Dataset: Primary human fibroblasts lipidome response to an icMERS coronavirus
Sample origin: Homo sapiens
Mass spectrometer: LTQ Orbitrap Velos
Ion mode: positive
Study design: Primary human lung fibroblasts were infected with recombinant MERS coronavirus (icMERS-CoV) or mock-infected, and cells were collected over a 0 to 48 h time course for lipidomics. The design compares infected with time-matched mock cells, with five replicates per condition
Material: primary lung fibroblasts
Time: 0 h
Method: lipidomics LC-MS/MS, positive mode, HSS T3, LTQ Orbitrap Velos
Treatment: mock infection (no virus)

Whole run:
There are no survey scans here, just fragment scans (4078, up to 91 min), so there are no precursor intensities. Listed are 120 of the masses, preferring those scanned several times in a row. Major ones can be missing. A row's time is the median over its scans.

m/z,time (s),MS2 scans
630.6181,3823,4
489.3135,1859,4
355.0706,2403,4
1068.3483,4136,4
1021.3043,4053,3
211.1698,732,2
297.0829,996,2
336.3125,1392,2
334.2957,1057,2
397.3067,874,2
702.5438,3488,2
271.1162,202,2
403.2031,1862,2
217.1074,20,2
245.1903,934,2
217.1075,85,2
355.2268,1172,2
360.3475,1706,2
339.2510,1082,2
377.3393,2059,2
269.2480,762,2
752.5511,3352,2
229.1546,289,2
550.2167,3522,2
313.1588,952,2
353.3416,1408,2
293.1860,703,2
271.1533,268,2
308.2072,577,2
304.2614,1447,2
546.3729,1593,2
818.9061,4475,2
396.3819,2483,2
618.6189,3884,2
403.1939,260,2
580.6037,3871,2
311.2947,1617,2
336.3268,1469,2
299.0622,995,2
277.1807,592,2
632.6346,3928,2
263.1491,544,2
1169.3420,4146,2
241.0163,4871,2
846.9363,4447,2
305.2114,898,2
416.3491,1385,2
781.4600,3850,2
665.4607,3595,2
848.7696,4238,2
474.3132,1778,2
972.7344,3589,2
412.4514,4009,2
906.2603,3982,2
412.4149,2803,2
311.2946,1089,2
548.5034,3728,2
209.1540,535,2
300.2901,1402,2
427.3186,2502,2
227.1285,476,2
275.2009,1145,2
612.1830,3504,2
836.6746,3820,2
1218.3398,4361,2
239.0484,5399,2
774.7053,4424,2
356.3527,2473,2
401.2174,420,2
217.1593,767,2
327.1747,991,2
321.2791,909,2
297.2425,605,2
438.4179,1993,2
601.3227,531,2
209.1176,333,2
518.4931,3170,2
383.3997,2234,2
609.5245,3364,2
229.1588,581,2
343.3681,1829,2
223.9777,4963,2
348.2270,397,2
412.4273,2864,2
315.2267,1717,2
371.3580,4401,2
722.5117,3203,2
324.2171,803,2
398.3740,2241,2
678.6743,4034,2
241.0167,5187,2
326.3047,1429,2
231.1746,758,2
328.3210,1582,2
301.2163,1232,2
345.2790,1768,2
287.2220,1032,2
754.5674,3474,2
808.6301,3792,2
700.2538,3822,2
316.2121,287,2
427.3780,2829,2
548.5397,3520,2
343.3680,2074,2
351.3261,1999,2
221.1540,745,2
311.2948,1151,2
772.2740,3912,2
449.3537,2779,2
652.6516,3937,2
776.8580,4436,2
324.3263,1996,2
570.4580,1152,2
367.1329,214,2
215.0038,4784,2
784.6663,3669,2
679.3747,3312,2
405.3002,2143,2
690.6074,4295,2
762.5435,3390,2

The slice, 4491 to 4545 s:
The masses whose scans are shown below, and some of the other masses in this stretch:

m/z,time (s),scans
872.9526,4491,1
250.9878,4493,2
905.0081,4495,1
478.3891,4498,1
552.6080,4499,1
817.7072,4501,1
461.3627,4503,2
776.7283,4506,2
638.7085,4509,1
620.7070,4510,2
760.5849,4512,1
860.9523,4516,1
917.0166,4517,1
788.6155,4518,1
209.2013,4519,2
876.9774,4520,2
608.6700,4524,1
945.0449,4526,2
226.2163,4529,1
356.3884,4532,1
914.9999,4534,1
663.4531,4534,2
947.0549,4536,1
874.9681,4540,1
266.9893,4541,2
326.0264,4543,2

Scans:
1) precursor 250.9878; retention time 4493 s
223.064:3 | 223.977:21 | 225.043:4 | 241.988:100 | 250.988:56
Reads as inorganic or metal-containing ion.

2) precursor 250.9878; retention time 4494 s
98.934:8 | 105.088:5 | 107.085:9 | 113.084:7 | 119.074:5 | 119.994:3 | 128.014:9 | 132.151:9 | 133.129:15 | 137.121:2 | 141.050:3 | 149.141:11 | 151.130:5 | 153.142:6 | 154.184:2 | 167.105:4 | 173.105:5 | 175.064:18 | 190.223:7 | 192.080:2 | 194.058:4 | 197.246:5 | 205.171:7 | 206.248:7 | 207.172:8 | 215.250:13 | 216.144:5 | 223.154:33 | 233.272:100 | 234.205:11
Reads as inorganic or metal-containing ion. A better scan would help confirm this.

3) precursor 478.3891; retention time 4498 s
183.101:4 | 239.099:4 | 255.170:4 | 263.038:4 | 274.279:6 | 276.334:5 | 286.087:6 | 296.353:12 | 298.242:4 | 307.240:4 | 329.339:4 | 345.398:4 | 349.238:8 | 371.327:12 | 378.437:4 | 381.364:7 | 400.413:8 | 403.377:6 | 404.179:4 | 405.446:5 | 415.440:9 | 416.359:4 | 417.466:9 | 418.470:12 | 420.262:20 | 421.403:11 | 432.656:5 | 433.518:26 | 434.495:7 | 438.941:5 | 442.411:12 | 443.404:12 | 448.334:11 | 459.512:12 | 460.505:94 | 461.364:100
Neutral losses: NH3 to 461.364. Tentative composition C29H52NO4+. Some main peaks are unassigned, so the spectrum may be mixed.

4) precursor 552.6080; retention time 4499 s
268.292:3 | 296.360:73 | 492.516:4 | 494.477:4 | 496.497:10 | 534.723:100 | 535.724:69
Reads as inorganic or metal-containing ion.

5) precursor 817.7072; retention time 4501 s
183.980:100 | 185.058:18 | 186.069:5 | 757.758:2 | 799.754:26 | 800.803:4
Tentative composition C47H96N2O6P+. The selected precursor is its M+2 isotope peak.

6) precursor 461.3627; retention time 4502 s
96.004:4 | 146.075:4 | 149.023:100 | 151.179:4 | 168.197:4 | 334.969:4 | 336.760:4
Tentative composition C29H49O4+.
Chance of each structure for C29H48O4 [M+H]+: 1-O-decyl 2-O-undecyl benzene-1,2-dicarboxylate, CCCCCCCCCCCOC(=O)c1ccccc1C(=O)OCCCCCCCCCC (0.20) | 1-O-decyl 2-O-(9-methyldecyl) benzene-1,2-dicarboxylate, CCCCCCCCCCOC(=O)c1ccccc1C(=O)OCCCCCCCCC(C)C (0.04) | 1-O-hexadecyl 2-O-(3-methylbutyl) benzene-1,2-dicarboxylate, CCCCCCCCCCCCCCCCOC(=O)c1ccccc1C(=O)OCCC(C)C (0.04) | CCCCCCCCCCCCCCOC(=O)c1ccccc1C(=O)OC(C)CCC(C)C (0.03) | not listed (0.69)

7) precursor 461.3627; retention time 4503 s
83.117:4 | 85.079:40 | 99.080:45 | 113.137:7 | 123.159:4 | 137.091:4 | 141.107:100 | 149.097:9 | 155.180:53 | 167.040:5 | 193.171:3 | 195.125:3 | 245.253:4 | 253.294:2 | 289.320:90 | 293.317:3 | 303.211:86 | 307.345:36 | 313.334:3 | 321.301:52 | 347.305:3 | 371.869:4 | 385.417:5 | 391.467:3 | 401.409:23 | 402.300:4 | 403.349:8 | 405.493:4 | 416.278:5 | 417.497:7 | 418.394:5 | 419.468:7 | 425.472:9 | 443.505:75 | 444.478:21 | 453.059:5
Tentative composition C29H49O4+. A better scan would help confirm this. Some main peaks are unassigned, so the spectrum may be mixed.

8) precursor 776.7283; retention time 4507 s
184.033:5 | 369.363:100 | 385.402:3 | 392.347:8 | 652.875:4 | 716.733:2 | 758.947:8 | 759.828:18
Tentative composition C53H94NO2+.

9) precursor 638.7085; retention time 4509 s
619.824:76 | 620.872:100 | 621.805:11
Reads as inorganic or metal-containing ion. A better scan would help confirm this.

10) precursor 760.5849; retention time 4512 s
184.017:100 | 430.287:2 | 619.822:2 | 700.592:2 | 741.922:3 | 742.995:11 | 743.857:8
Likely the lipid PC 34:1 (C42H82NO8P, [M+H]+). A better scan would help confirm this.

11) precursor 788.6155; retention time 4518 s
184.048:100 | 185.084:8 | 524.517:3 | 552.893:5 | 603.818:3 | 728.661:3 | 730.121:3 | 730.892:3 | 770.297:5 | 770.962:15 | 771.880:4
Tentative composition C44H87NO8P+.

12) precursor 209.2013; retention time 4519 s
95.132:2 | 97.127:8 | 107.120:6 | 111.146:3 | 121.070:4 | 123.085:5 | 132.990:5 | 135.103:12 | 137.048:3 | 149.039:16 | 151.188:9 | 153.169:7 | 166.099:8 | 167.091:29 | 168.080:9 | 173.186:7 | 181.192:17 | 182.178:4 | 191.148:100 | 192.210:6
Composition C13H25N2+; not identified further. A better scan would help confirm this. Some main peaks are unassigned, so the spectrum may be mixed.

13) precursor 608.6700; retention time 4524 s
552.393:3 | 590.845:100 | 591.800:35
Tentative composition C41H86NO+.

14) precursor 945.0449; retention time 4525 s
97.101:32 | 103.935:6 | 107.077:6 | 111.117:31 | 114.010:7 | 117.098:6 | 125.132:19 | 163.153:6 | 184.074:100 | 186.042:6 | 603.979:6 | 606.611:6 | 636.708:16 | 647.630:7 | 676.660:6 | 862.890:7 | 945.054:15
Low-mass fragments fit 125.132 C9H17+, 111.117 C8H15+, 97.101 C7H13+.

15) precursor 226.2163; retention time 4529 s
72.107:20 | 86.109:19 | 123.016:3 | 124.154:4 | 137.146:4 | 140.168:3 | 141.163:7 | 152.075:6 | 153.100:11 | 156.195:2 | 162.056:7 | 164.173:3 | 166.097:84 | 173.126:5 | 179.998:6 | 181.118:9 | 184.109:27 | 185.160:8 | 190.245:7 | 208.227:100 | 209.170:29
Tentative composition C14H28NO+. A better scan would help confirm this. Some main peaks are unassigned, so the spectrum may be mixed.

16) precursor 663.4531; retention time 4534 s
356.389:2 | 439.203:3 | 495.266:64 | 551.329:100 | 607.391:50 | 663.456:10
Neutral losses: C4H8 to 607.391. Likely Tris(2,4-di-tert-butylphenyl)phosphate, CC(C)(C)c1ccc(OP(=O)(Oc2ccc(C(C)(C)C)cc2C(C)(C)C)Oc2ccc(C(C)(C)C)cc2C(C)(C)C)c(C(C)(C)C)c1 (C42H63O4P, [M+H]+). Likely class: Organic phosphoric acids and derivatives.
Chance of each structure for C42H63O4P [M+H]+: Tris(2,4-di-tert-butylphenyl)phosphate, CC(C)(C)c1ccc(OP(=O)(Oc2ccc(C(C)(C)C)cc2C(C)(C)C)Oc2ccc(C(C)(C)C)cc2C(C)(C)C)c(C(C)(C)C)c1 (0.80) | tris(3,5-ditert-butylphenyl) phosphate, CC(C)(C)c1cc(OP(=O)(Oc2cc(C(C)(C)C)cc(C(C)(C)C)c2)Oc2cc(C(C)(C)C)cc(C(C)(C)C)c2)cc(C(C)(C)C)c1 (0.04) | not listed (0.16)

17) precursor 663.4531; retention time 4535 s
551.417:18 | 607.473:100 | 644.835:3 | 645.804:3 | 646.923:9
Composition C42H64O4P+; not identified further. A better scan would help confirm this.

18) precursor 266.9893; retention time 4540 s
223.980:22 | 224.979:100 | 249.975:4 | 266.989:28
Reads as inorganic or metal-containing ion.

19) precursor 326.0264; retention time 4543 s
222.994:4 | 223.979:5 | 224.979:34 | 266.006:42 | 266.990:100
Neutral losses: C2H4O2 to 266.006. Tentative formulas, best first: C12H12N3O4S2+, score 0.80. The first would be C12H11N3O4S2 as [M+H]+.

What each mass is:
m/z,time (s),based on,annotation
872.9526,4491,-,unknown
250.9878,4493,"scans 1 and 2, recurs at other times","probably an inorganic or metal-containing ion (perhaps background, or a peak's tail)"
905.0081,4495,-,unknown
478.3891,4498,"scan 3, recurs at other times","tentatively C29H52NO4+ (the spectrum may be mixed) (perhaps background, or a peak's tail)"
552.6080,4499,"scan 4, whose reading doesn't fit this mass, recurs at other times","unknown (perhaps background, or a peak's tail)"
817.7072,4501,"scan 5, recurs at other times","perhaps an isotope peak of C47H96N2O6P+ (perhaps background, or a peak's tail)"
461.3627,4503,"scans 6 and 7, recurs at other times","tentatively C29H49O4+ (perhaps background, or a peak's tail)"
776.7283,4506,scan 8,tentatively C53H94NO2+
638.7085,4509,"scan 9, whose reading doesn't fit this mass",unknown
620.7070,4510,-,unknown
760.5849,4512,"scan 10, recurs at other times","likely PC 34:1, C42H82NO8P [M+H]+ (perhaps background, or a peak's tail)"
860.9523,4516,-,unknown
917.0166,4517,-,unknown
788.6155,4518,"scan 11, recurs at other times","tentatively C44H87NO8P+ (perhaps background, or a peak's tail)"
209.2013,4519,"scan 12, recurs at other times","probably C13H25N2+ (the spectrum may be mixed) (perhaps background, or a peak's tail)"
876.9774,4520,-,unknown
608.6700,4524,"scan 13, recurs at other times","tentatively C41H86NO+ (perhaps background, or a peak's tail)"
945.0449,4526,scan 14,unknown
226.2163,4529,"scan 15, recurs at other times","tentatively C14H28NO+ (the spectrum may be mixed) (perhaps background, or a peak's tail)"
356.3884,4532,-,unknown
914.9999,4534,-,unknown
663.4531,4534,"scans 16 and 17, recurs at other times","likely Tris(2,4-di-tert-butylphenyl)phosphate, C42H63O4P [M+H]+, usually a lab contaminant (perhaps background, or a peak's tail)"
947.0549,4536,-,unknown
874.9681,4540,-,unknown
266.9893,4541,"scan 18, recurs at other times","probably an inorganic or metal-containing ion (perhaps background, or a peak's tail)"
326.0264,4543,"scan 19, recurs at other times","unknown (perhaps background, or a peak's tail)"